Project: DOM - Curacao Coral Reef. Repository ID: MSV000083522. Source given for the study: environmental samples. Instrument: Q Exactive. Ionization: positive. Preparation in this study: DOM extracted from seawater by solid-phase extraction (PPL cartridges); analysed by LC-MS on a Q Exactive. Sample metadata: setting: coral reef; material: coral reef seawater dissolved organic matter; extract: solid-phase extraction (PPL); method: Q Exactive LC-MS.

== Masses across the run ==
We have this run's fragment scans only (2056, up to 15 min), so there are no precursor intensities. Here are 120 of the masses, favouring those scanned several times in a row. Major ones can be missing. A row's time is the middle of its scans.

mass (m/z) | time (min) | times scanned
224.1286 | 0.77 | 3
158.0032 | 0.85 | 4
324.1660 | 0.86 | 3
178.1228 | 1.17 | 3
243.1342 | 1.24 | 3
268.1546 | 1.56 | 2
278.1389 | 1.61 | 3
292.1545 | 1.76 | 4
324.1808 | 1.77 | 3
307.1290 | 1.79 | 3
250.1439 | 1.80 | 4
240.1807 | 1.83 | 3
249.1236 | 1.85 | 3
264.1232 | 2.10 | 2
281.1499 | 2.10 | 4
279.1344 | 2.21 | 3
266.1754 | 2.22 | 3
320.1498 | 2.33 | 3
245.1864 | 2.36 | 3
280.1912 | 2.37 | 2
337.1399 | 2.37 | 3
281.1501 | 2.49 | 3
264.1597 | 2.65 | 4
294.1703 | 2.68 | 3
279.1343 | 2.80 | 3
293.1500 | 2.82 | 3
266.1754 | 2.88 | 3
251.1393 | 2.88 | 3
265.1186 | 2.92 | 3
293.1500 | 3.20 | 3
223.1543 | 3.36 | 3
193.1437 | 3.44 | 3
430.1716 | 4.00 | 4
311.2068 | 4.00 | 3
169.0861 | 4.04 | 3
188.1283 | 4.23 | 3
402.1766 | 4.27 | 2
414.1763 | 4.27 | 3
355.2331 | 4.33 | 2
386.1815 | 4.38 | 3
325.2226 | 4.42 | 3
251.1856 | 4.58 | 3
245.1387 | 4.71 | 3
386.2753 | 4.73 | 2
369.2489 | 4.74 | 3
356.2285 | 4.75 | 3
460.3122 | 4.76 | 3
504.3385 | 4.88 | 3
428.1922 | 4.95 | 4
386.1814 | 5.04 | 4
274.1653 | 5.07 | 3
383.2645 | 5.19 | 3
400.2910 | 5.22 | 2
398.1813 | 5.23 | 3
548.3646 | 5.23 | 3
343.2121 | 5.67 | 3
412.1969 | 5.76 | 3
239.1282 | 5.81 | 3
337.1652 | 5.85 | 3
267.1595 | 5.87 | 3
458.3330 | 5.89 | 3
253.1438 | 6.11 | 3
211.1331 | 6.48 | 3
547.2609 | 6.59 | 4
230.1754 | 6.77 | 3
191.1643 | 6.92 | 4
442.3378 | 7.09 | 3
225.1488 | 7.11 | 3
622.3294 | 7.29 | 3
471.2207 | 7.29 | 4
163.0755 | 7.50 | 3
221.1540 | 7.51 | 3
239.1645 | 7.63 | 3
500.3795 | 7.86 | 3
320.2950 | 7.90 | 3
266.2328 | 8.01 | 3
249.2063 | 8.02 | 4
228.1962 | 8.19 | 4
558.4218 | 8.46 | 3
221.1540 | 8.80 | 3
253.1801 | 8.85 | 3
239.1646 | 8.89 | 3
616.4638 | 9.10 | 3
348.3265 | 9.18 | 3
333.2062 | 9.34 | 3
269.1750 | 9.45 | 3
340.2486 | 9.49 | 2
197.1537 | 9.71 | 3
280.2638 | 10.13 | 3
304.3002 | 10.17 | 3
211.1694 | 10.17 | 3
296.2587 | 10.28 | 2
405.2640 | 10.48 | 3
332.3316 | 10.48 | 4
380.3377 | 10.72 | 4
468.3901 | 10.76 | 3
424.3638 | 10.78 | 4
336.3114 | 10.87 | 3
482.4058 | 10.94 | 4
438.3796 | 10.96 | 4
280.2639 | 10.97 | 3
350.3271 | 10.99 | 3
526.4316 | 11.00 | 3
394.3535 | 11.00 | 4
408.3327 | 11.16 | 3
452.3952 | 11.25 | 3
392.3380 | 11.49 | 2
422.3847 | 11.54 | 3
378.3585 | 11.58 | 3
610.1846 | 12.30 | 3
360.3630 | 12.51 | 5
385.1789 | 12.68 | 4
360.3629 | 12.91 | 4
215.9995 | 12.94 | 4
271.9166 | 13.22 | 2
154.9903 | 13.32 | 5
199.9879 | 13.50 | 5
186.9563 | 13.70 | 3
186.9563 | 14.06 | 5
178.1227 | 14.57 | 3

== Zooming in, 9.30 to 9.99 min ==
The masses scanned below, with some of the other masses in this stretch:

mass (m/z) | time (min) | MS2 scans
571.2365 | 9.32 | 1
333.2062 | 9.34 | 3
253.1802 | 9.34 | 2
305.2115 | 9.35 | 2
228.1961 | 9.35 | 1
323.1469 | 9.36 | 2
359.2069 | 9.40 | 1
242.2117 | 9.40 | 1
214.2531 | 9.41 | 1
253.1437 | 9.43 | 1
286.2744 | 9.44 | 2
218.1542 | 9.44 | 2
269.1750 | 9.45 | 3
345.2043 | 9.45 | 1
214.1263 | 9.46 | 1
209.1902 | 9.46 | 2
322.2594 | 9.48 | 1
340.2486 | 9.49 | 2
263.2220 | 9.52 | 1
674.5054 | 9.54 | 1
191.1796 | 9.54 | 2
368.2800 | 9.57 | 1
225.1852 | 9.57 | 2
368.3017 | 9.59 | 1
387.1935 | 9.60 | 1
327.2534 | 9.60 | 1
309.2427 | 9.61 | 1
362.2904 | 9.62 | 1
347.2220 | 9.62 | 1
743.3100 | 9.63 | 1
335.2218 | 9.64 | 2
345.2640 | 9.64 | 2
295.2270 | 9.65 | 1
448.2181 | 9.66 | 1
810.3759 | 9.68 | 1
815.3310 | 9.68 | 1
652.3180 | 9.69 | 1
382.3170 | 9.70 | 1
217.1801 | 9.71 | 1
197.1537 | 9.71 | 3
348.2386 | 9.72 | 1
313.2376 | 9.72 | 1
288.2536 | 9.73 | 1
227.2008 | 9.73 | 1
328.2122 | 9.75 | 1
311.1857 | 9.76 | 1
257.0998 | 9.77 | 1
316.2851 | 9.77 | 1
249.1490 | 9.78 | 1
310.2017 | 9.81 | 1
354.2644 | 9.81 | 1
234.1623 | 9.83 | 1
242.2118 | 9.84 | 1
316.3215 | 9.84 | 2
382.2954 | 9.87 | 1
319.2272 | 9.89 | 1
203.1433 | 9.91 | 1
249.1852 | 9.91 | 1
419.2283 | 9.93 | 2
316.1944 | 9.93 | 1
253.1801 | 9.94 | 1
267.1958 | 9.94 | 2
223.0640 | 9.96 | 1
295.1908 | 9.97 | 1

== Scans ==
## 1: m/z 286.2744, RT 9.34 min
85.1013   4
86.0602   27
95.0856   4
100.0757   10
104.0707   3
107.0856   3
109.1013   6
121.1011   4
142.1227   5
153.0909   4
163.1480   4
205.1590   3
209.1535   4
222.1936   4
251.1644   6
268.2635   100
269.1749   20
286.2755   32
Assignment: Likely formula C17H35NO2 ([M+H]+, ion C17H36NO2+).
Fragment ions:
- m/z 286.2755 C17H36NO2+ precursor
- m/z 268.2635 C17H34NO+ (loss of H2O)
- m/z 142.1227 C8H16NO+
- m/z 109.1013 C8H13+
- m/z 100.0757 C5H10NO+
- m/z 86.0602 C4H8NO+

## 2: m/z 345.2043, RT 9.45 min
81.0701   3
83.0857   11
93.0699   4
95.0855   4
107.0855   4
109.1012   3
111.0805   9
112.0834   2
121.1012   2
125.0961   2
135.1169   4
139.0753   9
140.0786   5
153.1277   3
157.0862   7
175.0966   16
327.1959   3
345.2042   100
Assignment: Best ion formula, uncertain: C19H30NaO4+. This ion alone may not settle the call.
Fragment ions:
- m/z 345.2042 C19H30NaO4+ precursor
- m/z 175.0966 C8H15O4+
- m/z 157.0862 C8H13O3+
- m/z 153.1277 C10H17O+
- m/z 139.0753 C8H11O2+
- m/z 135.1169 C10H15+
- m/z 125.0961 C8H13O+
- m/z 121.1012 C9H13+
- m/z 111.0805 C7H11O+
- m/z 109.1012 C8H13+
- m/z 107.0855 C8H11+
- m/z 95.0855 C7H11+
- m/z 93.0699 C7H9+
- m/z 83.0857 C6H11+
- m/z 81.0701 C6H9+

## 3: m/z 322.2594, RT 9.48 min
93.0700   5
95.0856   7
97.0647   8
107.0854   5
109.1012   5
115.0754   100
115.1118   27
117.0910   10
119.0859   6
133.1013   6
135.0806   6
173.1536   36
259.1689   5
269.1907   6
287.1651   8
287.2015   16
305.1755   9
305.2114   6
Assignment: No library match. Ranked ion formulas (unconfirmed): C16H36NO5+ 0.45. Small ions: 173.1536 C10H21O2+, 119.0859 C9H11+, 117.0910 C6H13O2+, 115.1118 C7H15O+, 115.0754 C6H11O2+, 109.1012 C8H13+, 97.0647 C6H9O+, 95.0856 C7H11+.

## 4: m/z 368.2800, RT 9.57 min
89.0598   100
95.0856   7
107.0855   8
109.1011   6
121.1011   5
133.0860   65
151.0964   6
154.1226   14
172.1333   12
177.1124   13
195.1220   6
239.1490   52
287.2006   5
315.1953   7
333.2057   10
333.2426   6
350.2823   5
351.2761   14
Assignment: Best ion formula, uncertain: C21H38NO4+.
Fragment ions:
- m/z 351.2761 C21H37NO3+•
- m/z 333.2426 C21H33O3+ (loss of H2O + NH3)
- m/z 287.2006 C19H27O2+
- m/z 172.1333 C9H18NO2+
- m/z 154.1226 C9H16NO+
- m/z 151.0964 C6H15O4+
- m/z 121.1011 C9H13+
- m/z 109.1011 C8H13+
- m/z 107.0855 C8H11+
- m/z 95.0856 C7H11+

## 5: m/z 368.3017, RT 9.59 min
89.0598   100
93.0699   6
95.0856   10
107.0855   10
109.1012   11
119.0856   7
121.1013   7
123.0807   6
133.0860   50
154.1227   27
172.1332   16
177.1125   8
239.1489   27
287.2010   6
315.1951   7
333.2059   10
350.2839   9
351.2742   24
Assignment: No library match. No formula scored well. Neutral losses: NH3 to 351.2742. Small ions: 154.1227 C9H16NO+, 133.0860 C6H13O3+, 123.0807 C8H11O+, 121.1013 C9H13+, 119.0856 C9H11+, 109.1012 C8H13+, 107.0855 C8H11+, 95.0856 C7H11+, 93.0699 C7H9+, 89.0598 C4H9O2+.

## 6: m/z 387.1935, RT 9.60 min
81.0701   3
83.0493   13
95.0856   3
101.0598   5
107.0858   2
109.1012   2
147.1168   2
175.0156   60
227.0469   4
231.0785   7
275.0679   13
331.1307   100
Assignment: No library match. Ranked ion formulas (unconfirmed): C19H32O6P+ 0.39. Neutral losses: C4H8 to 331.1307. Small ions: 101.0598 C5H9O2+, 83.0493 C5H7O+.

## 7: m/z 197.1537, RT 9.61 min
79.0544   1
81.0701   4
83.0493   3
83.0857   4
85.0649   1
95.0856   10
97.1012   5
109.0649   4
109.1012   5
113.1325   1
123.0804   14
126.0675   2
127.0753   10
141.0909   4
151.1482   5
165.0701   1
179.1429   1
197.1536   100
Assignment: The ion is C12H21O2+.
Fragment ions:
- m/z 197.1536 C12H21O2+ precursor
- m/z 179.1429 C12H19O+ (loss of H2O)
- m/z 151.1482 C11H19+ (loss of CH2O2)
- m/z 141.0909 C8H13O2+ (loss of C4H8)
- m/z 127.0753 C7H11O2+ (loss of C5H10)
- m/z 123.0804 C8H11O+ (loss of C4H10O)
- m/z 113.1325 C8H17+ (loss of C4H4O2)
- m/z 109.1012 C8H13+ (loss of C4H8O2)
- m/z 109.0649 C7H9O+ (loss of C5H12O)
- m/z 97.1012 C7H13+
- m/z 95.0856 C7H11+
- m/z 85.0649 C5H9O+
- m/z 83.0857 C6H11+
- m/z 83.0493 C5H7O+
- m/z 81.0701 C6H9+
- m/z 79.0544 C6H7+

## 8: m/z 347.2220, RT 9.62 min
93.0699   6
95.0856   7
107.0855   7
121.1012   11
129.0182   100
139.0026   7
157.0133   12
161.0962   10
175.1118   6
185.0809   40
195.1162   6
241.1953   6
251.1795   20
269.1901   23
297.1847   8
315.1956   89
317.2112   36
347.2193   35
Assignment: Likely formula C21H30O4 ([M+H]+, ion C21H31O4+).
Fragment ions:
- m/z 347.2193 C21H31O4+ precursor
- m/z 317.2112 C20H29O3+ (loss of CH2O)
- m/z 315.1956 C20H27O3+ (loss of CH4O)
- m/z 297.1847 C20H25O2+
- m/z 269.1901 C19H25O+ (loss of C2H6O3)
- m/z 251.1795 C19H23+
- m/z 241.1953 C18H25+
- m/z 185.0809 C9H13O4+
- m/z 175.1118 C12H15O+
- m/z 161.0962 C11H13O+
- m/z 129.0182 C5H5O4+
- m/z 121.1012 C9H13+
- m/z 107.0855 C8H11+
- m/z 95.0856 C7H11+
- m/z 93.0699 C7H9+

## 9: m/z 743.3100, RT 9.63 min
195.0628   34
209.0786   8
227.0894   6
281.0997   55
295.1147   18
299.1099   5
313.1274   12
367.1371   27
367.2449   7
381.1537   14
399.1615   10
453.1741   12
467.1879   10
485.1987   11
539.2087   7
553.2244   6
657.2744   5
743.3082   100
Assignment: Likely formula C33H52O17 ([M+Na]+, ion C33H52NaO17+). Class: Carboxylic acids and derivatives.
Fragment ions:
- m/z 743.3082 C33H52NaO17+ precursor
- m/z 553.2244 C25H38NaO12+
- m/z 539.2087 C24H36NaO12+
- m/z 485.1987 C21H34NaO11+
- m/z 467.1879 C21H32NaO10+
- m/z 453.1741 C20H30NaO10+
- m/z 381.1537 C19H25O8+
- m/z 367.2449 C19H36NaO5+
- m/z 367.1371 C16H24NaO8+
- m/z 313.1274 C15H21O7+
- m/z 299.1099 C12H20NaO7+
- m/z 295.1147 C13H20NaO6+
- m/z 281.0997 C12H18NaO6+
- m/z 227.0894 C9H16NaO5+
- m/z 209.0786 C9H14NaO4+
- m/z 195.0628 C8H12NaO4+
Chance of each structure for C33H52O17 [M+Na]+:
- COC(=O)CC(C)OC(=O)CC(C)OC(=O)CC(C)OC(=O)CC(C)OC(=O)CC(C)OC(=O)CC(C)OC(=O)CC(C)OC(=O)CC(C)O (in silico) (0.16)
- other (0.84)

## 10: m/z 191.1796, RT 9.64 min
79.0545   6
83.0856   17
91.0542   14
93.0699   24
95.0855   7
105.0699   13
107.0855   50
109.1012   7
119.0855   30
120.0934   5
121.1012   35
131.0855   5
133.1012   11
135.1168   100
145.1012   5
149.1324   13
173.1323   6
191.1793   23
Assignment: The ion is C14H23+. Possibly formed in the source.
Fragment ions:
- m/z 191.1793 C14H23+ precursor
- m/z 149.1324 C11H17+ (loss of C3H6)
- m/z 135.1168 C10H15+ (loss of C4H8)
- m/z 133.1012 C10H13+ (loss of C4H10)
- m/z 121.1012 C9H13+ (loss of C5H10)
- m/z 119.0855 C9H11+ (loss of C5H12)
- m/z 109.1012 C8H13+ (loss of C6H10)
- m/z 107.0855 C8H11+ (loss of C6H12)
- m/z 105.0699 C8H9+ (loss of C6H14)
- m/z 95.0855 C7H11+ (loss of C7H12)
- m/z 93.0699 C7H9+ (loss of C7H14)
- m/z 91.0542 C7H7+
- m/z 83.0856 C6H11+
- m/z 79.0545 C6H7+

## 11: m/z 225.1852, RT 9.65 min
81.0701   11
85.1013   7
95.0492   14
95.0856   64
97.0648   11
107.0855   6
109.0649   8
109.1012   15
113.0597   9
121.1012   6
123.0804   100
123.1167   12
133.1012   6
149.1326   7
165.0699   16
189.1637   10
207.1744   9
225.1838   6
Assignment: The ion is C14H25O2+.
Fragment ions:
- m/z 225.1838 C14H25O2+ precursor
- m/z 207.1744 C14H23O+ (loss of H2O)
- m/z 189.1637 C14H21+ (loss of 2 H2O)
- m/z 149.1326 C11H17+ (loss of C3H8O2)
- m/z 123.1167 C9H15+
- m/z 123.0804 C8H11O+
- m/z 121.1012 C9H13+
- m/z 113.0597 C6H9O2+
- m/z 109.1012 C8H13+
- m/z 109.0649 C7H9O+
- m/z 107.0855 C8H11+
- m/z 97.0648 C6H9O+
- m/z 95.0856 C7H11+
- m/z 95.0492 C6H7O+
- m/z 85.1013 C6H13+
- m/z 81.0701 C6H9+

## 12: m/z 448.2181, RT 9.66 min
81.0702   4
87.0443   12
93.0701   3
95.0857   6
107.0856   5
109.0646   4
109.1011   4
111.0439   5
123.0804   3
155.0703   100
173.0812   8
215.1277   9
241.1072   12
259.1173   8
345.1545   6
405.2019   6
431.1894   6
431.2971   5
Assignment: [M+NH4]+ of C20H30O10; a weak lead is CC1CC(=O)OC(C)CC(=O)OC(C)CC(=O)OC(C)CC(=O)OC(C)CC(=O)O1 or something close to it.
Fragment ions:
- m/z 345.1545 C16H25O8+
- m/z 259.1173 C12H19O6+
- m/z 241.1072 C12H17O5+
- m/z 215.1277 C11H19O4+
- m/z 173.0812 C8H13O4+
- m/z 155.0703 C8H11O3+
- m/z 111.0439 C6H7O2+
- m/z 109.1011 C8H13+
- m/z 107.0856 C8H11+
- m/z 95.0857 C7H11+
- m/z 87.0443 C4H7O2+
- m/z 81.0702 C6H9+
Chance of each structure for C20H30O10 [M+NH4]+:
- CC1CC(=O)OC(C)CC(=O)OC(C)CC(=O)OC(C)CC(=O)OC(C)CC(=O)O1 (0.41)
- other (0.59)

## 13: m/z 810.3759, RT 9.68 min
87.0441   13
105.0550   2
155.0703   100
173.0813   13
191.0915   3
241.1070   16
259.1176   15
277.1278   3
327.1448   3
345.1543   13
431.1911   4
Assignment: Likely CC(O)CC(=O)OC(C)CC(=O)OC(C)CC(=O)OC(C)CC(=O)OC(C)CC(=O)OC(C)CC(=O)OC(C)CC(=O)OC(C)CC(=O)OC(C)CC(=O)O (C36H56O19, [M+NH4]+). Class: Carboxylic acids and derivatives.
Fragment ions:
- m/z 431.1911 C20H31O10+
- m/z 345.1543 C16H25O8+
- m/z 259.1176 C12H19O6+
- m/z 241.1070 C12H17O5+
- m/z 173.0813 C8H13O4+
- m/z 155.0703 C8H11O3+
- m/z 87.0441 C4H7O2+
Chance of each structure for C36H56O19 [M+NH4]+:
- CC(O)CC(=O)OC(C)CC(=O)OC(C)CC(=O)OC(C)CC(=O)OC(C)CC(=O)OC(C)CC(=O)OC(C)CC(=O)OC(C)CC(=O)OC(C)CC(=O)O (0.75)
- other (0.25)

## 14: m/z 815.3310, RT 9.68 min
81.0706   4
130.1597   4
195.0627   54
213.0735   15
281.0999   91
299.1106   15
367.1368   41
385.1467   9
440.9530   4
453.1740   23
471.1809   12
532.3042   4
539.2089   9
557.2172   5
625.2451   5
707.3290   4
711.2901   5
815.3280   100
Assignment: Elutes with scan 13, and the two masses fit one molecule, C36H56O19, as [M+NH4]+ there and [M+Na]+ here. Likely CC(O)CC(=O)OC(C)CC(=O)OC(C)CC(=O)OC(C)CC(=O)OC(C)CC(=O)OC(C)CC(=O)OC(C)CC(=O)OC(C)CC(=O)OC(C)CC(=O)O (C36H56O19, [M+Na]+). Class: Carboxylic acids and derivatives.
Fragment ions:
- m/z 815.3280 C36H56NaO19+ precursor
- m/z 625.2451 C28H42NaO14+
- m/z 539.2089 C24H36NaO12+
- m/z 453.1740 C20H30NaO10+
- m/z 385.1467 C16H26NaO9+
- m/z 367.1368 C16H24NaO8+
- m/z 299.1106 C12H20NaO7+
- m/z 281.0999 C12H18NaO6+
- m/z 213.0735 C8H14NaO5+
- m/z 195.0627 C8H12NaO4+
- m/z 81.0706 C6H9+
Chance of each structure for C36H56O19 [M+Na]+:
- CC(O)CC(=O)OC(C)CC(=O)OC(C)CC(=O)OC(C)CC(=O)OC(C)CC(=O)OC(C)CC(=O)OC(C)CC(=O)OC(C)CC(=O)OC(C)CC(=O)O (0.78)
- other (0.22)

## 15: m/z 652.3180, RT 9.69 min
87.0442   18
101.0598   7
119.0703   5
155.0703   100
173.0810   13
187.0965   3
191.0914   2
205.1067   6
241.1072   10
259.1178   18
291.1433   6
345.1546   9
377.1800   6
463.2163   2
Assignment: Likely formula C29H46O15 ([M+NH4]+, ion C29H50NO15+). Class: Carboxylic acids and derivatives.
Fragment ions:
- m/z 377.1800 C17H29O9+
- m/z 345.1546 C16H25O8+
- m/z 291.1433 C13H23O7+
- m/z 259.1178 C12H19O6+
- m/z 241.1072 C12H17O5+
- m/z 205.1067 C9H17O5+
- m/z 173.0810 C8H13O4+
- m/z 155.0703 C8H11O3+
- m/z 119.0703 C5H11O3+
- m/z 101.0598 C5H9O2+
- m/z 87.0442 C4H7O2+
Chance of each structure for C29H46O15 [M+NH4]+:
- COC(=O)CC(C)OC(=O)CC(C)OC(=O)CC(C)OC(=O)CC(C)OC(=O)CC(C)OC(=O)CC(C)OC(=O)CC(C)O (in silico) (0.15)
- other (0.85)

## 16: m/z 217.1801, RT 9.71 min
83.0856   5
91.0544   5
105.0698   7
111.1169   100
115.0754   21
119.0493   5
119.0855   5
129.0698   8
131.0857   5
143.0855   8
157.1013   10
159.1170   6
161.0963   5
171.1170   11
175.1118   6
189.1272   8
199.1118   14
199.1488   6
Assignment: Likely formula C12H24O3 ([M+H]+, ion C12H25O3+).
Fragment ions:
- m/z 119.0855 C9H11+
- m/z 115.0754 C6H11O2+
- m/z 111.1169 C8H15+
- m/z 105.0698 C8H9+
- m/z 91.0544 C7H7+
- m/z 83.0856 C6H11+

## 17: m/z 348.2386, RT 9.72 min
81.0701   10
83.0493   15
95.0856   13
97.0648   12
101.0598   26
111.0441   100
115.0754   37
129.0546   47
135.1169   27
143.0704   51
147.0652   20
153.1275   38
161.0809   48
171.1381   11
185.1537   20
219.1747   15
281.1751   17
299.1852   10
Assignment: Likely formula C17H30O6 ([M+NH4]+, ion C17H34NO6+).
Fragment ions:
- m/z 299.1852 C16H27O5+
- m/z 281.1751 C16H25O4+
- m/z 219.1747 C15H23O+
- m/z 185.1537 C11H21O2+
- m/z 171.1381 C10H19O2+
- m/z 161.0809 C7H13O4+
- m/z 153.1275 C10H17O+
- m/z 147.0652 C6H11O4+
- m/z 143.0704 C7H11O3+
- m/z 135.1169 C10H15+
- m/z 129.0546 C6H9O3+
- m/z 115.0754 C6H11O2+
- m/z 111.0441 C6H7O2+
- m/z 101.0598 C5H9O2+
- m/z 97.0648 C6H9O+
- m/z 95.0856 C7H11+
- m/z 83.0493 C5H7O+
- m/z 81.0701 C6H9+

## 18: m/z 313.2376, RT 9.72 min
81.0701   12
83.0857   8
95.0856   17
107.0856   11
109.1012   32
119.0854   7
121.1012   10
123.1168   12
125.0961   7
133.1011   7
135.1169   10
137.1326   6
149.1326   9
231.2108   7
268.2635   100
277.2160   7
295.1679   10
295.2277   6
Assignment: Likely formula C18H32O4 ([M+H]+, ion C18H33O4+).

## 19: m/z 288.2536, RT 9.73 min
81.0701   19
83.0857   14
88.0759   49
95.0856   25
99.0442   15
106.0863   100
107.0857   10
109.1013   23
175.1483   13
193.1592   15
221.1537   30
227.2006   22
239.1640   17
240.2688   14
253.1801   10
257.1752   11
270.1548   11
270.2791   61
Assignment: The ion is C16H34NO3+. This scan alone may not settle the call.
Fragment ions:
- m/z 227.2006 C14H27O2+ (loss of C2H7NO)
- m/z 193.1592 C13H21O+
- m/z 175.1483 C13H19+
- m/z 109.1013 C8H13+
- m/z 107.0857 C8H11+
- m/z 106.0863 C4H12NO2+
- m/z 99.0442 C5H7O2+
- m/z 95.0856 C7H11+
- m/z 88.0759 C4H10NO+
- m/z 83.0857 C6H11+
- m/z 81.0701 C6H9+
Chance of each structure for C16H33NO3 [M+H]+:
- Lauryl diethanolamide, CCCCCCCCCCCC(=O)N(CCO)CCO (0.11)
- N-(1,3-dihydroxy-2-methylpropan-2-yl)dodecanamide, CCCCCCCCCCCC(=O)NC(C)(CO)CO (0.03)
- other (0.86)

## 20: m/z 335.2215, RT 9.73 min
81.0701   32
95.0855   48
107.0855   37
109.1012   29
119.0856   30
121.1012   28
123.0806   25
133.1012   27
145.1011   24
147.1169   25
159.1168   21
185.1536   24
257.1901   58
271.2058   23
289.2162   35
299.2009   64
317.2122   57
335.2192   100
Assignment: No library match. No formula scored well. Neutral losses: 2 H2O to 299.2009, CH2O2 to 289.2162, CH2O2 + H2O to 271.2058. Small ions: 159.1168 C12H15+, 147.1169 C11H15+, 145.1011 C11H13+, 133.1012 C10H13+, 123.0806 C8H11O+, 121.1012 C9H13+, 119.0856 C9H11+, 109.1012 C8H13+, 107.0855 C8H11+, 95.0855 C7H11+, 81.0701 C6H9+.

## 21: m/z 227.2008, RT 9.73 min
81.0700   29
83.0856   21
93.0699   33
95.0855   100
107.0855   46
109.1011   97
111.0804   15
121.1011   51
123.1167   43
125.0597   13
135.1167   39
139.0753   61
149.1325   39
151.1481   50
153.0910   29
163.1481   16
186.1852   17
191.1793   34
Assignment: Likely formula C14H26O2 ([M+H]+, ion C14H27O2+).
Fragment ions:
- m/z 191.1793 C14H23+ (loss of 2 H2O)
- m/z 163.1481 C12H19+
- m/z 151.1481 C11H19+ (loss of C3H8O2)
- m/z 149.1325 C11H17+
- m/z 123.1167 C9H15+
- m/z 121.1011 C9H13+
- m/z 111.0804 C7H11O+
- m/z 109.1011 C8H13+
- m/z 107.0855 C8H11+
- m/z 95.0855 C7H11+
- m/z 93.0699 C7H9+
- m/z 83.0856 C6H11+
- m/z 81.0700 C6H9+

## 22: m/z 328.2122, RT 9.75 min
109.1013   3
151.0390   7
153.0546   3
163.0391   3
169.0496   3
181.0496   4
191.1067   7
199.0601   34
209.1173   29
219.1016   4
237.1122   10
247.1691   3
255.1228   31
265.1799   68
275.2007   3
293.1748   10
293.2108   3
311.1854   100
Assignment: Likely formula C17H26O5 ([M+NH4]+, ion C17H30NO5+).
Fragment ions:
- m/z 311.1854 C17H27O5+ (loss of NH3)
- m/z 293.1748 C17H25O4+ (loss of H2O + NH3)
- m/z 265.1799 C16H25O3+ (loss of CH5NO2)
- m/z 255.1228 C13H19O5+ (loss of C4H11N)
- m/z 209.1173 C12H17O3+
- m/z 199.0601 C9H11O5+
- m/z 151.0390 C8H7O3+

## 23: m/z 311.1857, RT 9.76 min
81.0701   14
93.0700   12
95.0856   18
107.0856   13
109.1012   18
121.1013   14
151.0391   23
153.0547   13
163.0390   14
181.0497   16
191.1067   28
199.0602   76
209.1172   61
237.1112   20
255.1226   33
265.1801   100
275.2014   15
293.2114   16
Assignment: Elutes with scan 22, and together they fit one molecule, C17H26O5, as [M+NH4]+ there and [M+H]+ here. That would make the ion C17H27O5+.
Fragment ions:
- m/z 265.1801 C16H25O3+ (loss of CH2O2)
- m/z 255.1226 C13H19O5+ (loss of C4H8)
- m/z 209.1172 C12H17O3+
- m/z 199.0602 C9H11O5+
- m/z 191.1067 C12H15O2+
- m/z 181.0497 C9H9O4+
- m/z 163.0390 C9H7O3+
- m/z 153.0547 C8H9O3+
- m/z 151.0391 C8H7O3+
- m/z 121.1013 C9H13+
- m/z 109.1012 C8H13+
- m/z 107.0856 C8H11+
- m/z 95.0856 C7H11+
- m/z 93.0700 C7H9+
- m/z 81.0701 C6H9+

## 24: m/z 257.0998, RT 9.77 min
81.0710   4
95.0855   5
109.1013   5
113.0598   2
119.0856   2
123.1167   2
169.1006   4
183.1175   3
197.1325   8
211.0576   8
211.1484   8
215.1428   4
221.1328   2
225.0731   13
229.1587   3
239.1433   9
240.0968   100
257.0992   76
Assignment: Likely formula C16H16OS ([M+H]+, ion C16H17OS+).
Fragment ions:
- m/z 257.0992 C16H17OS+ precursor
- m/z 240.0968 C16H16S+•
- m/z 225.0731 C15H13S+ (loss of CH4O)
- m/z 211.0576 C14H11S+ (loss of C2H6O)
- m/z 197.1325 C15H17+ (loss of COS)
- m/z 109.1013 C8H13+
- m/z 95.0855 C7H11+
Chance of each structure for C16H16OS [M+H]+:
- 3-ethyl-8-methyl-6H-benzo[c]thiochromene 5-oxide, CCc1ccc2c(c1)S(=O)Cc1cc(C)ccc1-2 (0.04)
- 2,9,9-trimethylthioxanthene 10-oxide, Cc1ccc2c(c1)C(C)(C)c1ccccc1S2=O (0.03)
- CCc1ccc2c(c1)S(=O)c1cc(CC)ccc1-2 (in silico) (0.03)
- other (0.90)

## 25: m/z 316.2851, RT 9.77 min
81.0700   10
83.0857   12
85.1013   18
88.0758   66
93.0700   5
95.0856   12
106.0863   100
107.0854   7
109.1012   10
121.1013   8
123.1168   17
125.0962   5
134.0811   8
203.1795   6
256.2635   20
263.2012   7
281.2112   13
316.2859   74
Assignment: The ion is C18H38NO3+.
Fragment ions:
- m/z 316.2859 C18H38NO3+ precursor
- m/z 256.2635 C16H34NO+ (loss of C2H4O2)
- m/z 203.1795 C15H23+
- m/z 125.0962 C8H13O+
- m/z 123.1168 C9H15+
- m/z 121.1013 C9H13+
- m/z 109.1012 C8H13+
- m/z 107.0854 C8H11+
- m/z 95.0856 C7H11+
- m/z 93.0700 C7H9+
- m/z 85.1013 C6H13+
- m/z 83.0857 C6H11+
- m/z 81.0700 C6H9+

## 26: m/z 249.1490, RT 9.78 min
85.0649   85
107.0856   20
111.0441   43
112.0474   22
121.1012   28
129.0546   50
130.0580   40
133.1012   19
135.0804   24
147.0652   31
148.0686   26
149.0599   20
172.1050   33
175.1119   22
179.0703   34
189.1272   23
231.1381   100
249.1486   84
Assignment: The ion is C15H21O3+.
Fragment ions:
- m/z 249.1486 C15H21O3+ precursor
- m/z 231.1381 C15H19O2+ (loss of H2O)
- m/z 189.1272 C13H17O+ (loss of C2H4O2)
- m/z 179.0703 C10H11O3+ (loss of C5H10)
- m/z 175.1119 C12H15O+ (loss of C3H6O2)
- m/z 149.0599 C9H9O2+
- m/z 135.0804 C9H11O+
- m/z 133.1012 C10H13+
- m/z 129.0546 C6H9O3+
- m/z 121.1012 C9H13+
- m/z 111.0441 C6H7O2+
- m/z 107.0856 C8H11+
- m/z 85.0649 C5H9O+

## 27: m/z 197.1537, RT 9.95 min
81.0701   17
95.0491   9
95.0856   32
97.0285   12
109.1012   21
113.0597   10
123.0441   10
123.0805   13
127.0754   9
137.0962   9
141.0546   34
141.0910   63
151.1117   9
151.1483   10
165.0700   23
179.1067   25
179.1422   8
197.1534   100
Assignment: Likely formula C12H20O2 ([M+H]+, ion C12H21O2+).
Fragment ions:
- m/z 197.1534 C12H21O2+ precursor
- m/z 179.1422 C12H19O+ (loss of H2O)
- m/z 151.1483 C11H19+ (loss of CH2O2)
- m/z 151.1117 C10H15O+ (loss of C2H6O)
- m/z 141.0910 C8H13O2+ (loss of C4H8)
- m/z 137.0962 C9H13O+ (loss of C3H8O)
- m/z 127.0754 C7H11O2+ (loss of C5H10)
- m/z 123.0805 C8H11O+ (loss of C4H10O)
- m/z 113.0597 C6H9O2+ (loss of C6H12)
- m/z 109.1012 C8H13+ (loss of C4H8O2)
- m/z 97.0285 C5H5O2+
- m/z 95.0856 C7H11+
- m/z 95.0491 C6H7O+
- m/z 81.0701 C6H9+

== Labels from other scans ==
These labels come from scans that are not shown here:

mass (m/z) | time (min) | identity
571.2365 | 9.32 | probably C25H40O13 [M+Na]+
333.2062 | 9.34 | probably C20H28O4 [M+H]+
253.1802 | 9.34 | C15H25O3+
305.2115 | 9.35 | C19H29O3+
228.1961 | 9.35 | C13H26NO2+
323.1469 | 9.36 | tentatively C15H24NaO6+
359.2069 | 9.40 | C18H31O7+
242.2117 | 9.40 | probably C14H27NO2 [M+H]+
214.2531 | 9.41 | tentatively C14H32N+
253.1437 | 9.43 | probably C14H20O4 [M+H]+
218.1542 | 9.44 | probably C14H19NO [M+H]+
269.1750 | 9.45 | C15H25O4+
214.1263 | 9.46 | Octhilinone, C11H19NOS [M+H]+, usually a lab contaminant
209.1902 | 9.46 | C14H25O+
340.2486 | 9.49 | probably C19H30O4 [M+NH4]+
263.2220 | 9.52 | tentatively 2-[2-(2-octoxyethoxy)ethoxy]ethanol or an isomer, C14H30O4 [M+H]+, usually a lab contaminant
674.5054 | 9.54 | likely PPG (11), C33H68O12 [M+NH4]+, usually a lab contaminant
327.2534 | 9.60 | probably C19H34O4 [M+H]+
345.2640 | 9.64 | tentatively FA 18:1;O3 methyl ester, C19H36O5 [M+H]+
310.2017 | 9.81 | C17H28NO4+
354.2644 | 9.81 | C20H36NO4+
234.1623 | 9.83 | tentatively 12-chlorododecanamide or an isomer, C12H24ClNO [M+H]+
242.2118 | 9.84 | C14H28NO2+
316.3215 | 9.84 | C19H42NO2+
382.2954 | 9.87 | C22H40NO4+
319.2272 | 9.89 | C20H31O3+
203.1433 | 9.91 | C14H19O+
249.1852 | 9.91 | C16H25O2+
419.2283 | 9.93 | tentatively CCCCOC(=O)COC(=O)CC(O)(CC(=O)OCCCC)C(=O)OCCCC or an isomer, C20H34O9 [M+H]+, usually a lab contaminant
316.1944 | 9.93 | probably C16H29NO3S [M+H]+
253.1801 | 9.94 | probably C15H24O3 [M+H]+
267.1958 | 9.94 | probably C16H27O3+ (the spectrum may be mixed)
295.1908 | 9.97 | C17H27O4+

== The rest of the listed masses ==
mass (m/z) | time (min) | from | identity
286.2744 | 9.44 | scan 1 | probably C17H35NO2 [M+H]+
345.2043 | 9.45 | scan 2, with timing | probably [M+Na]+ of the molecule that gives 340.2486 (C19H30O4)
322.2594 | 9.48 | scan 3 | no label
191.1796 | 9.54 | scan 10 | C14H23+
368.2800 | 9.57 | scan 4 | tentatively C21H38NO4+
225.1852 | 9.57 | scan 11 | C14H25O2+
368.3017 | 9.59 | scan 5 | no label
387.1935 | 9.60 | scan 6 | no label
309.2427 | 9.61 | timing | probably [M+H-2H2O]+ of the molecule that gives 345.2640 (tentatively FA 18:1;O3 methyl ester)
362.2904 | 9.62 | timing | probably [M+NH4]+ of the molecule that gives 345.2640 (tentatively FA 18:1;O3 methyl ester)
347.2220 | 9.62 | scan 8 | probably C21H30O4 [M+H]+
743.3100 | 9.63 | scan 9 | probably C33H52O17 [M+Na]+
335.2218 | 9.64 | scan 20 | no label
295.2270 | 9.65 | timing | probably [M+H-H2O]+ of the molecule that gives 313.2376 (C18H32O4)
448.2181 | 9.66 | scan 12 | tentatively CC1CC(=O)OC(C)CC(=O)OC(C)CC(=O)OC(C)CC(=O)OC(C)CC(=O)O1 or an isomer, C20H30O10 [M+NH4]+, usually a lab contaminant
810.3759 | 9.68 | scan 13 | likely CC(O)CC(=O)OC(C)CC(=O)OC(C)CC(=O)OC(C)CC(=O)OC(C)CC(=O)OC(C)CC(=O)OC(C)CC(=O)OC(C)CC(=O)OC(C)CC(=O)O, C36H56O19 [M+NH4]+, usually a lab contaminant
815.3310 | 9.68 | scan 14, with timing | probably [M+Na]+ of the molecule that gives 810.3759 (C36H56O19), usually a lab contaminant
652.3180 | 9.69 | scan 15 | probably C29H46O15 [M+NH4]+
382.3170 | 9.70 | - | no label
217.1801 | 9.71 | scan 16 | probably C12H24O3 [M+H]+
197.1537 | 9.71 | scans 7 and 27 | probably C12H20O2 [M+H]+
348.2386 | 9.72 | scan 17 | probably C17H30O6 [M+NH4]+
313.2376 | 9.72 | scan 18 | probably C18H32O4 [M+H]+
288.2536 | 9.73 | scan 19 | probably C16H34NO3+, in a PEG-type series, so probably a contaminant
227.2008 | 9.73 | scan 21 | probably C14H26O2 [M+H]+
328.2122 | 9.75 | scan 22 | probably C17H26O5 [M+NH4]+
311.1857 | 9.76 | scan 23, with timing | probably [M+H]+ of the molecule that gives 328.2122 (C17H26O5)
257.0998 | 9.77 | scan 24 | probably C16H16OS [M+H]+
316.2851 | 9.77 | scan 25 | C18H38NO3+
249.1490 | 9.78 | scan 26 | C15H21O3+
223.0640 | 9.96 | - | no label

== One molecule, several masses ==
- At 9.49 min, 2 masses probably come from one molecule, C19H30O4: 340.2486 [M+NH4]+ and 345.2043 [M+Na]+.
- At 9.64 min, 3 masses probably come from one molecule, tentatively FA 18:1;O3 methyl ester (C19H36O5): 345.2640 [M+H]+, 362.2904 [M+NH4]+ and 309.2427 [M+H-2H2O]+.
- At 9.68 min, 2 masses probably come from one molecule, likely CC(O)CC(=O)OC(C)CC(=O)OC(C)CC(=O)OC(C)CC(=O)OC(C)CC(=O)OC(C)CC(=O)OC(C)CC(=O)OC(C)CC(=O)OC(C)CC(=O)O (C36H56O19), usually a lab contaminant: 810.3759 [M+NH4]+ and 815.3310 [M+Na]+.
- At 9.72 min, 2 masses probably come from one molecule, C18H32O4: 313.2376 [M+H]+ and 295.2270 [M+H-H2O]+.
- At 9.75 min, 2 masses probably come from one molecule, C17H26O5: 328.2122 [M+NH4]+ and 311.1857 [M+H]+.